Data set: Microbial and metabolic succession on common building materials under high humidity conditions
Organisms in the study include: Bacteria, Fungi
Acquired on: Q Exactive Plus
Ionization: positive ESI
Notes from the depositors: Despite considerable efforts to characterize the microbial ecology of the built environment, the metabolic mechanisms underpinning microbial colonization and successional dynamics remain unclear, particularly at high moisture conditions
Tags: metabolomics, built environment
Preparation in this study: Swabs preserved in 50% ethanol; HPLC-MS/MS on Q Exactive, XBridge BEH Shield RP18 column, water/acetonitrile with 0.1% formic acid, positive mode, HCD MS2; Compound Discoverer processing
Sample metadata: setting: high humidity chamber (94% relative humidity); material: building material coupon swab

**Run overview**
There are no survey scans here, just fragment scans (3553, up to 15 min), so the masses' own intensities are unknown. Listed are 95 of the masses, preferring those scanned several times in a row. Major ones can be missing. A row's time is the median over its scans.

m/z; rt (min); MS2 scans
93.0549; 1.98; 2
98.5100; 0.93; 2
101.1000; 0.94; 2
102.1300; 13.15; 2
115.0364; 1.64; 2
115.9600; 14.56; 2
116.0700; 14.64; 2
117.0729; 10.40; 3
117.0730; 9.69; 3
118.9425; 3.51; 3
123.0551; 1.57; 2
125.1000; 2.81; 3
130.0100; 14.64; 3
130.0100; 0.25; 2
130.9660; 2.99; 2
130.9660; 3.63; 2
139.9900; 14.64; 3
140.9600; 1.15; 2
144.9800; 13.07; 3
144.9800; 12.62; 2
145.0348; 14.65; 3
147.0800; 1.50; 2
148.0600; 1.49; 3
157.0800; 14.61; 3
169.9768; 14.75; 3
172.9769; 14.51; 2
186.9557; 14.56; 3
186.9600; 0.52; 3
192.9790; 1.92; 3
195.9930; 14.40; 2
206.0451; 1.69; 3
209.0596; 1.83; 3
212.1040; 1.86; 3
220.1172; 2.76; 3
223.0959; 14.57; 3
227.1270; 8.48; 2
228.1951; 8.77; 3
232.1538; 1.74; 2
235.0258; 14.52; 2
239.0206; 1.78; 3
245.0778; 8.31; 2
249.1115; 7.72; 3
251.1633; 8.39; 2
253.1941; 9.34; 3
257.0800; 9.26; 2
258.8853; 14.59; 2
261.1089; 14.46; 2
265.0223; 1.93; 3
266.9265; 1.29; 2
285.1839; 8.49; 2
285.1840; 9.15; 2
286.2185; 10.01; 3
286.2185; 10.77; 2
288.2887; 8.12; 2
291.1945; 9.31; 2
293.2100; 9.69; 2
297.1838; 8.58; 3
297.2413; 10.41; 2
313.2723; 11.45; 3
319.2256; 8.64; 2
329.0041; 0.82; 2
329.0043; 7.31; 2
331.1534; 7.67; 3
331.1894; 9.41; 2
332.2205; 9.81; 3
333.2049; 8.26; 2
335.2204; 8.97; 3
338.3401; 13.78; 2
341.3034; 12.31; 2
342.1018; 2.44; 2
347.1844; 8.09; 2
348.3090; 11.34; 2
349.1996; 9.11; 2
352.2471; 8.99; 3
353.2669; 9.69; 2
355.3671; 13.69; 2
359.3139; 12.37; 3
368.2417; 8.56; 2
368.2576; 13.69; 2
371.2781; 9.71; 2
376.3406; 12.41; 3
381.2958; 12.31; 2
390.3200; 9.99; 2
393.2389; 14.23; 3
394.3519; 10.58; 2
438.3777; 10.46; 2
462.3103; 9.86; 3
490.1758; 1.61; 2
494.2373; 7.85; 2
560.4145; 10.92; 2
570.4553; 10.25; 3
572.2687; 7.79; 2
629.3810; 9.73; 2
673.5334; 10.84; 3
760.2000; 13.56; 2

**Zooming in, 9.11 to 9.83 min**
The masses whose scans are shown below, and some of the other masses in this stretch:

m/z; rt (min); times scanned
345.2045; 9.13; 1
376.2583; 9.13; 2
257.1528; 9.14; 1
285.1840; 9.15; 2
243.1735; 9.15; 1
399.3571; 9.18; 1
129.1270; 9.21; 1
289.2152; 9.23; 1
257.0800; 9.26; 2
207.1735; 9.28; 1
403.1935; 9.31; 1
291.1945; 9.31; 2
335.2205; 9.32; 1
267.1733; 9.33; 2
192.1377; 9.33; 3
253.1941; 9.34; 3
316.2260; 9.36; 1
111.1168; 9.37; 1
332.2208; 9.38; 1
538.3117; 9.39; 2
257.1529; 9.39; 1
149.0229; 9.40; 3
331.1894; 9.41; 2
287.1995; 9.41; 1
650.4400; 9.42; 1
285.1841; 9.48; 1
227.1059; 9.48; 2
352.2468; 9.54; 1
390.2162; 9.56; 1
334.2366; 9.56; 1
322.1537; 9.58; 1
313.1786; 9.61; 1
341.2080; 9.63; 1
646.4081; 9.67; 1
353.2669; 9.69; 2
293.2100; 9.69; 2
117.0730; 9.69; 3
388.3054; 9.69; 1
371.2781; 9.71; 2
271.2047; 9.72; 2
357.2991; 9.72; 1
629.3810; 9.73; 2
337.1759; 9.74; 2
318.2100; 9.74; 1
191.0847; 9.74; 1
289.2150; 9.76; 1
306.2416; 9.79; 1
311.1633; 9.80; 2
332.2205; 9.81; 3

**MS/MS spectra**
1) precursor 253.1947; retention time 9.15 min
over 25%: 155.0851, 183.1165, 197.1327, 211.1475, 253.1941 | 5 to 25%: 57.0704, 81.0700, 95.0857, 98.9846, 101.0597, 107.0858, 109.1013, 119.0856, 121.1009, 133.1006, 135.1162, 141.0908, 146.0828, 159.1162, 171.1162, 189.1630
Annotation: The ion is C19H25+. Confidence 1.00.
Peaks: 253.1941 precursor; 211.1475 C16H19+ (loss of C3H6); 197.1327 C15H17+ (loss of C4H8); 189.1630 C14H21+ (loss of C5H4); 183.1165 C14H15+ (loss of C5H10); 171.1162 C13H15+ (loss of C6H10); 159.1162 C12H15+ (loss of C7H10); 155.0851 C12H11+ (loss of C7H14); 135.1162 C10H15+; 133.1006 C10H13+; 121.1009 C9H13+; 119.0856 C9H11+; 109.1013 C8H13+; 107.0858 C8H11+; 95.0857 C7H11+; 81.0700 C6H9+; 57.0704 C4H9+

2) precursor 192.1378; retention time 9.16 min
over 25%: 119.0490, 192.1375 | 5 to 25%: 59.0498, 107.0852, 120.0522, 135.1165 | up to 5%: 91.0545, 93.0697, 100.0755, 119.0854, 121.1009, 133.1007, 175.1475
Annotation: The ion is C12H18NO+. Confidence 1.00.
Peaks: 192.1375 precursor; 135.1165 C10H15+ (loss of C2H3NO); 119.0854 C9H11+ (loss of C3H7NO); 119.0490 C8H7O+ (loss of C4H11N); 107.0852 C8H11+ (loss of C4H7NO); 100.0755 C5H10NO+ (loss of C7H8); 93.0697 C7H9+ (loss of C5H9NO); 59.0498 C3H7O+

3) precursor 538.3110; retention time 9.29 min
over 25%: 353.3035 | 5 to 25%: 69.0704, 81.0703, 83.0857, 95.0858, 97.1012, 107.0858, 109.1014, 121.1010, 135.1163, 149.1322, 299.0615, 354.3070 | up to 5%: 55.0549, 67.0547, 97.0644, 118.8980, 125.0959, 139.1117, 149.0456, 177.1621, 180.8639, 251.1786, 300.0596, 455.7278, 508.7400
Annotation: The ion is C25H49NO9P+. Confidence 0.97. Likely class: Glycerophospholipids.
Peaks: 353.3035 C22H41O3+; 149.1322 C11H17+; 135.1163 C10H15+; 121.1010 C9H13+; 109.1014 C8H13+; 107.0858 C8H11+; 97.1012 C7H13+; 95.0858 C7H11+; 83.0857 C6H11+; 81.0703 C6H9+; 69.0704 C5H9+; 67.0547 C5H7+; 55.0549 C4H7+

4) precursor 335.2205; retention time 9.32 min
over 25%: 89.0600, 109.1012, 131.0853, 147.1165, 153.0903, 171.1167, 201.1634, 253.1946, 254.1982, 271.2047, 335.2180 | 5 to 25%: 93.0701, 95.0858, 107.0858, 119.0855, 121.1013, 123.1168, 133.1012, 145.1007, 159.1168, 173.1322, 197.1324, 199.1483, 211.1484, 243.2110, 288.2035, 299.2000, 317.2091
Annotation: C20H31O4+; most likely C20H30O4 as [M+H]+. No structure assigned. Confidence 0.97.
Peaks: 335.2180 precursor; 299.2000 C20H27O2+ (loss of 2 H2O); 271.2047 C19H27O+ (loss of CH2O2 + H2O); 253.1946 C19H25+; 243.2110 C18H27+ (loss of C2H4O4); 201.1634 C15H21+; 199.1483 C15H19+; 173.1322 C13H17+; 171.1167 C13H15+; 159.1168 C12H15+; 153.0903 C9H13O2+; 147.1165 C11H15+; 145.1007 C11H13+; 133.1012 C10H13+; 131.0853 C10H11+; 123.1168 C9H15+; 121.1013 C9H13+; 119.0855 C9H11+; 109.1012 C8H13+; 107.0858 C8H11+; 95.0858 C7H11+; 93.0701 C7H9+

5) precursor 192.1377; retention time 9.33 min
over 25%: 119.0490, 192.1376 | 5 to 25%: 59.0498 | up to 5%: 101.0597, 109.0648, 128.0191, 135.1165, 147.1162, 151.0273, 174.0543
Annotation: The ion is C12H18NO+. Confidence 1.00. Likely class: Benzene and substituted derivatives.
Peaks: 192.1376 precursor; 119.0490 C8H7O+ (loss of C4H11N); 59.0498 C3H7O+

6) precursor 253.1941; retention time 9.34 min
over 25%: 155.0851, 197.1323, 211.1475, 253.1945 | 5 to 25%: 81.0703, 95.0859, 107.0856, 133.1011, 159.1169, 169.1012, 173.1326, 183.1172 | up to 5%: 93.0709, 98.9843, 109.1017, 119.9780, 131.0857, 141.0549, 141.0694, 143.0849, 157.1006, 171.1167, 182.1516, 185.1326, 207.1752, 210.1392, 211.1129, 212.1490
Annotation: The ion is C19H25+. Confidence 1.00.
Peaks: 253.1945 precursor; 211.1475 C16H19+ (loss of C3H6); 197.1323 C15H17+ (loss of C4H8); 185.1326 C14H17+ (loss of C5H8); 183.1172 C14H15+ (loss of C5H10); 173.1326 C13H17+ (loss of C6H8); 171.1167 C13H15+ (loss of C6H10); 169.1012 C13H13+ (loss of C6H12); 159.1169 C12H15+ (loss of C7H10); 157.1006 C12H13+ (loss of C7H12); 155.0851 C12H11+ (loss of C7H14); 143.0849 C11H11+; 141.0694 C11H9+; 133.1011 C10H13+; 131.0857 C10H11+; 109.1017 C8H13+; 107.0856 C8H11+; 95.0859 C7H11+; 81.0703 C6H9+

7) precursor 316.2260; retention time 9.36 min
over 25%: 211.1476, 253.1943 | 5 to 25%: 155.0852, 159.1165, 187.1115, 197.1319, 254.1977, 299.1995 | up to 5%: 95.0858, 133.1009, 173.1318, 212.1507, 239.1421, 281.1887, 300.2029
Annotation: The ion is C20H30NO2+. Confidence 1.00.
Peaks: 299.1995 C20H27O2+ (loss of NH3); 281.1887 C20H25O+ (loss of H2O + NH3); 253.1943 C19H25+ (loss of CH5NO2); 211.1476 C16H19+; 197.1319 C15H17+; 187.1115 C13H15O+; 159.1165 C12H15+; 155.0852 C12H11+

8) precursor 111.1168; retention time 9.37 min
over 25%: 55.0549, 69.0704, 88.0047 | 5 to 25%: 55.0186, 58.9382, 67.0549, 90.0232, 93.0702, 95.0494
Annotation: The ion is C8H15+. Confidence 1.00.
Peaks: 69.0704 C5H9+ (loss of C3H6); 67.0549 C5H7+ (loss of C3H8); 55.0549 C4H7+ (loss of C4H8)

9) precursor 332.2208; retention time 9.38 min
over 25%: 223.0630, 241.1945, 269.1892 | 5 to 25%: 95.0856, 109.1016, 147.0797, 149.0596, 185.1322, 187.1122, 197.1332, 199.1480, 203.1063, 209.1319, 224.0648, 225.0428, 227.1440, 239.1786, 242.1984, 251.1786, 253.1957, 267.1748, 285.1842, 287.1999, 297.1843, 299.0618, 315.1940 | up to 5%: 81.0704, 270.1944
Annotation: C20H30NO3+; most likely C20H26O3 as [M+NH4]+. No structure assigned. Confidence 0.97. Likely class: Prenol lipids.
Peaks: 315.1940 C20H27O3+ (loss of NH3); 297.1843 C20H25O2+ (loss of H2O + NH3); 287.1999 C19H27O2+ (loss of CH3NO); 285.1842 C19H25O2+ (loss of CH5NO); 269.1892 C19H25O+ (loss of CH5NO2); 267.1748 C19H23O+; 253.1957 C19H25+ (loss of CH5NO3); 251.1786 C19H23+; 241.1945 C18H25+ (loss of C2H5NO3); 239.1786 C18H23+ (loss of C2H7NO3); 227.1440 C16H19O+; 203.1063 C13H15O2+; 199.1480 C15H19+; 197.1332 C15H17+; 187.1122 C13H15O+; 185.1322 C14H17+; 149.0596 C9H9O2+; 147.0797 C10H11O+; 109.1016 C8H13+; 95.0856 C7H11+; 81.0704 C6H9+
Structure candidates for C20H26O3 [M+NH4]+, most likely first: CC(C)c1ccc2c(c1)C(=O)C(O)C1C(C)(C=O)CCCC21C (8%); CC(C)c1ccc2c(c1)C(=O)CC1C(C)(OC=O)CCCC21C (6%); CC(C)c1ccc2c(c1)C(=O)CC1C(C)(C(=O)O)CCCC21C (5%); none of these (81%)

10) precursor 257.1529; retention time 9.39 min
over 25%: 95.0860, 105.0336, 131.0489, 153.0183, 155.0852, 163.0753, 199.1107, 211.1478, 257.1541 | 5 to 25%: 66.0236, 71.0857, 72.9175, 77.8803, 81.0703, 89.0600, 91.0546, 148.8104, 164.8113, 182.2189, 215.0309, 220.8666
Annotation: The ion is C17H21O2+. Confidence 0.92.
Peaks: 257.1541 precursor; 211.1478 C16H19+ (loss of CH2O2); 199.1107 C14H15O+ (loss of C3H6O); 163.0753 C10H11O2+ (loss of C7H10); 155.0852 C12H11+; 131.0489 C9H7O+; 105.0336 C7H5O+; 95.0860 C7H11+; 91.0546 C7H7+; 81.0703 C6H9+; 71.0857 C5H11+
Structure candidates for C17H20O2 [M+H]+, most likely first: 3-phenyladamantane-1-carboxylic acid, O=C(O)C12CC3CC(C1)CC(c1ccccc1)(C3)C2 (13%); (1-phenyl-2-adamantyl) formate, O=COC1C2CC3CC(C2)CC1(c1ccccc1)C3 (6%); 4-phenyltricyclo[5.2.1.02,6]decane-4-carboxylic acid, O=C(O)C1(c2ccccc2)CC2C3CCC(C3)C2C1 (3%); none of these (78%)

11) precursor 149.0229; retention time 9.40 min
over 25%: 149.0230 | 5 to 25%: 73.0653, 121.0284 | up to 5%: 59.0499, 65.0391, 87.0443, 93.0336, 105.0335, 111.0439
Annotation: The ion is C8H5O3+. Confidence 1.00.
Peaks: 149.0230 precursor; 121.0284 C7H5O2+ (loss of CO); 105.0335 C7H5O+ (loss of CO2); 93.0336 C6H5O+ (loss of C2O2); 65.0391 C5H5+ (loss of C3O3)

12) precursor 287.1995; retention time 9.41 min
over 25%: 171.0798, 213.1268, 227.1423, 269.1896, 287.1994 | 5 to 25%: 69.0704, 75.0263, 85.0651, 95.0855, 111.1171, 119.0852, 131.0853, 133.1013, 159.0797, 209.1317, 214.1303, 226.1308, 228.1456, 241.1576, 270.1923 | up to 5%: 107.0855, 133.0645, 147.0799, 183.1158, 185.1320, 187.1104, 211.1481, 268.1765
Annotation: The ion is C19H27O2+. Confidence 1.00.
Peaks: 287.1994 precursor; 269.1896 C19H25O+ (loss of H2O); 241.1576 C17H21O+ (loss of C2H6O); 227.1423 C16H19O+ (loss of C3H8O); 213.1268 C15H17O+ (loss of C4H10O); 209.1317 C16H17+; 183.1158 C14H15+; 171.0798 C12H11O+; 159.0797 C11H11O+; 133.1013 C10H13+; 131.0853 C10H11+; 119.0852 C9H11+; 111.1171 C8H15+; 95.0855 C7H11+; 85.0651 C5H9O+; 69.0704 C5H9+

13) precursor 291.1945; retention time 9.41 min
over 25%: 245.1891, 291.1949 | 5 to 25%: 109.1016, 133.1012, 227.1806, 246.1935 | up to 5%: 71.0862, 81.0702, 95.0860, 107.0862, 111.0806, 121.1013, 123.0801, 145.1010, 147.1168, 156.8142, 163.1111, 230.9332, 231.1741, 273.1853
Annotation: C18H27O3+; most likely C18H26O3 as [M+H]+. No structure assigned. Confidence 0.85.
Peaks: 291.1949 precursor; 245.1891 C17H25O+ (loss of CH2O2); 231.1741 C16H23O+ (loss of C2H4O2); 163.1111 C11H15O+; 133.1012 C10H13+; 109.1016 C8H13+

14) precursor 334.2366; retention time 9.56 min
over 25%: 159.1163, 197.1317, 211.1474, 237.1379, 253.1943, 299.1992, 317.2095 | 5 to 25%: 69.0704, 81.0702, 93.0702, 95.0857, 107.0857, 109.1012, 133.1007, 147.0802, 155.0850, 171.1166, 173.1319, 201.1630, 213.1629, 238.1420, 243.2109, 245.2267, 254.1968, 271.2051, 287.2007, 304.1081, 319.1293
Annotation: C20H32NO3+; most likely C20H28O3 as [M+NH4]+. No structure assigned. Confidence 0.96.
Peaks: 317.2095 C20H29O3+ (loss of NH3); 299.1992 C20H27O2+ (loss of H2O + NH3); 287.2007 C19H27O2+ (loss of CH5NO); 271.2051 C19H27O+ (loss of CH5NO2); 253.1943 C19H25+; 245.2267 C18H29+ (loss of C2H3NO3); 243.2109 C18H27+ (loss of C2H5NO3); 213.1629 C16H21+; 201.1630 C15H21+; 173.1319 C13H17+; 171.1166 C13H15+; 159.1163 C12H15+; 155.0850 C12H11+; 147.0802 C10H11O+; 133.1007 C10H13+; 109.1012 C8H13+; 107.0857 C8H11+; 95.0857 C7H11+; 93.0702 C7H9+; 81.0702 C6H9+; 69.0704 C5H9+
Structure candidates for C20H28O3 [M+NH4]+, most likely first: CC(C)(O)c1ccc2c(c1)CCC1C(C)(C(=O)O)CCCC21C (8%); CC(C)c1ccc2c(c1)C(O)CC1C(C)(C(=O)O)CCCC21C (7%); Majusanic acid E, CC(CO)c1ccc2c(c1)CCC1C(C)(C(=O)O)CCCC21C (3%); none of these (82%)

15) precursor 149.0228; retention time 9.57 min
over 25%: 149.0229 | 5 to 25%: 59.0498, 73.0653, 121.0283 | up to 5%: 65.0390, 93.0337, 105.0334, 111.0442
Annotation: The ion is C8H5O3+. Possibly formed in the source. Confidence 1.00.
Peaks: 149.0229 precursor; 121.0283 C7H5O2+ (loss of CO); 105.0334 C7H5O+ (loss of CO2); 93.0337 C6H5O+ (loss of C2O2); 65.0390 C5H5+ (loss of C3O3)

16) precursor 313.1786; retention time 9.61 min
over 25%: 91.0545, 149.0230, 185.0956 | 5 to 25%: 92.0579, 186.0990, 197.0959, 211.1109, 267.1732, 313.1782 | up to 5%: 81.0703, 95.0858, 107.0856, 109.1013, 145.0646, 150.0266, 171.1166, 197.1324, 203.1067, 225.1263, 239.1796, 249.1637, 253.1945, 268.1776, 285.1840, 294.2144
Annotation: The ion is C20H25O3+. Confidence 1.00.
Peaks: 313.1782 precursor; 267.1732 C19H23O+ (loss of CH2O2); 225.1263 C16H17O+ (loss of C4H8O2); 211.1109 C15H15O+; 197.0959 C14H13O+; 185.0956 C13H13O+; 149.0230 C8H5O3+; 91.0545 C7H7+

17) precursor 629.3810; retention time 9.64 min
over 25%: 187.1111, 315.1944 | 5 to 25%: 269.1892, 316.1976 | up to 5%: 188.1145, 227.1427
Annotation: The ion is C40H53O6+. Confidence 0.96. Likely class: Prenol lipids.
Peaks: 315.1944 C20H27O3+; 269.1892 C19H25O+; 187.1111 C13H15O+

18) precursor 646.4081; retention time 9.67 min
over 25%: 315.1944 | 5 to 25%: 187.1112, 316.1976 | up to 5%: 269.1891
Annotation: [2M+NH4]+ of C20H26O3; a weak lead is CC(C)c1ccc2c(c1)C(=O)CC1C(C)(C(=O)O)CCCC21C or something close to it. Another ion of the same compound would help confirm this. Confidence 0.69.
Peaks: 315.1944 C20H27O3+; 187.1112 C13H15O+

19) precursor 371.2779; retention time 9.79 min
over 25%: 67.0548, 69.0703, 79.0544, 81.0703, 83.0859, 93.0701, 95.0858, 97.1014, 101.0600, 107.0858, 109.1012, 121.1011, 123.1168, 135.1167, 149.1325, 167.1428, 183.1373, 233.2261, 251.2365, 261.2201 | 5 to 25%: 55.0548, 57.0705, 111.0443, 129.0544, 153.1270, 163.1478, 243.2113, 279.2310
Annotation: A weak lead: MG 18:2;O, C21H38O5, [M+H]+. Confidence 0.52.
Peaks: 279.2310 C18H31O2+ (loss of C3H8O3); 261.2201 C18H29O+; 251.2365 C17H31O+; 243.2113 C18H27+; 233.2261 C17H29+; 183.1373 C11H19O2+; 167.1428 C11H19O+; 163.1478 C12H19+; 153.1270 C10H17O+; 149.1325 C11H17+; 135.1167 C10H15+; 129.0544 C6H9O3+; 123.1168 C9H15+; 121.1011 C9H13+; 111.0443 C6H7O2+; 109.1012 C8H13+; 107.0858 C8H11+; 101.0600 C5H9O2+; 97.1014 C7H13+; 95.0858 C7H11+; 93.0701 C7H9+; 83.0859 C6H11+; 81.0703 C6H9+; 79.0544 C6H7+; 69.0703 C5H9+; 67.0548 C5H7+; 57.0705 C4H9+; 55.0548 C4H7+

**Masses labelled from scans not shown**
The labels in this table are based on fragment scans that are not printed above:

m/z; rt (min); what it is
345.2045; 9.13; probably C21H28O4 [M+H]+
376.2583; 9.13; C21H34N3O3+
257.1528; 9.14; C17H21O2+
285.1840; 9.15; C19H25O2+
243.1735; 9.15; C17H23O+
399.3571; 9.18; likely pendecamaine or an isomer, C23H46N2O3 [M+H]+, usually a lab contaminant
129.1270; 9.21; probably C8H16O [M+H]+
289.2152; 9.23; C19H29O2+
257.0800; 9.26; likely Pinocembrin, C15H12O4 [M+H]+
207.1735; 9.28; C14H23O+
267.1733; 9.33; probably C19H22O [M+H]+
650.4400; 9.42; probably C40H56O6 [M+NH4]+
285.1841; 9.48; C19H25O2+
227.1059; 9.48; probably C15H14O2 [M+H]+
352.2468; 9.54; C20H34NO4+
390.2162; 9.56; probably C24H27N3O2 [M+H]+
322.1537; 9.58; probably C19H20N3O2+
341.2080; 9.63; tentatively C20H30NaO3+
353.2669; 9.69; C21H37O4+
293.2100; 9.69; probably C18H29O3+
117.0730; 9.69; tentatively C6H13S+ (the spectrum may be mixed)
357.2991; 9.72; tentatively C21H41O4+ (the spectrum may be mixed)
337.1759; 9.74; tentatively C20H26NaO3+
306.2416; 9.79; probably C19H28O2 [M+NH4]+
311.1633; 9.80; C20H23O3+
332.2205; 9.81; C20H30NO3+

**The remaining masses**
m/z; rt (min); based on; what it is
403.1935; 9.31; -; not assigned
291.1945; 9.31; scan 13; probably C18H26O3 [M+H]+
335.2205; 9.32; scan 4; probably C20H30O4 [M+H]+
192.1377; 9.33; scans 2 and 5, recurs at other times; C12H18NO+ (perhaps background, or a peak's tail)
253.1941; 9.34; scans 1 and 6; C19H25+
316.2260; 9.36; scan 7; C20H30NO2+
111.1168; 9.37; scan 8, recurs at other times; C8H15+ (perhaps background, or a peak's tail)
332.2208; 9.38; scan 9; probably C20H26O3 [M+NH4]+
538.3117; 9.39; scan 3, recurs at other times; C25H49NO9P+ (perhaps background, or a peak's tail)
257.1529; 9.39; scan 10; C17H21O2+
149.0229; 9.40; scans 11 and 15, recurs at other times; C8H5O3+ (perhaps background, or a peak's tail)
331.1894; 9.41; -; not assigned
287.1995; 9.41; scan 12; C19H27O2+
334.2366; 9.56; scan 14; probably C20H28O3 [M+NH4]+
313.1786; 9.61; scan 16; C20H25O3+
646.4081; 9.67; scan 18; tentatively CC(C)c1ccc2c(c1)C(=O)CC1C(C)(C(=O)O)CCCC21C or an isomer, C20H26O3 [2M+NH4]+
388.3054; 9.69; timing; probably [M+NH4]+ of the molecule that gives 371.2781 (tentatively MG 18:2;O)
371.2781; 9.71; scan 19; tentatively MG 18:2;O, C21H38O5 [M+H]+
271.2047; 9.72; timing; probably [M+H-H2O]+ of the molecule that gives 306.2416 (C19H28O2)
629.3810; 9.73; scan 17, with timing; probably [2M+H]+ of the molecule that gives 646.4081 (tentatively CC(C)c1ccc2c(c1)C(=O)CC1C(C)(C(=O)O)CCCC21C or an isomer)
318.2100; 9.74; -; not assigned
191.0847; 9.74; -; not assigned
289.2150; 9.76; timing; probably [M+H]+ of the molecule that gives 306.2416 (C19H28O2)

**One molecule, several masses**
- At 9.67 min, 2 masses probably come from one molecule, tentatively CC(C)c1ccc2c(c1)C(=O)CC1C(C)(C(=O)O)CCCC21C or an isomer (C20H26O3): 646.4081 [2M+NH4]+ and 629.3810 [2M+H]+.
- At 9.71 min, 2 masses probably come from one molecule, tentatively MG 18:2;O (C21H38O5): 371.2781 [M+H]+ and 388.3054 [M+NH4]+.
- At 9.79 min, 3 masses probably come from one molecule, C19H28O2: 306.2416 [M+NH4]+, 289.2150 [M+H]+ and 271.2047 [M+H-H2O]+.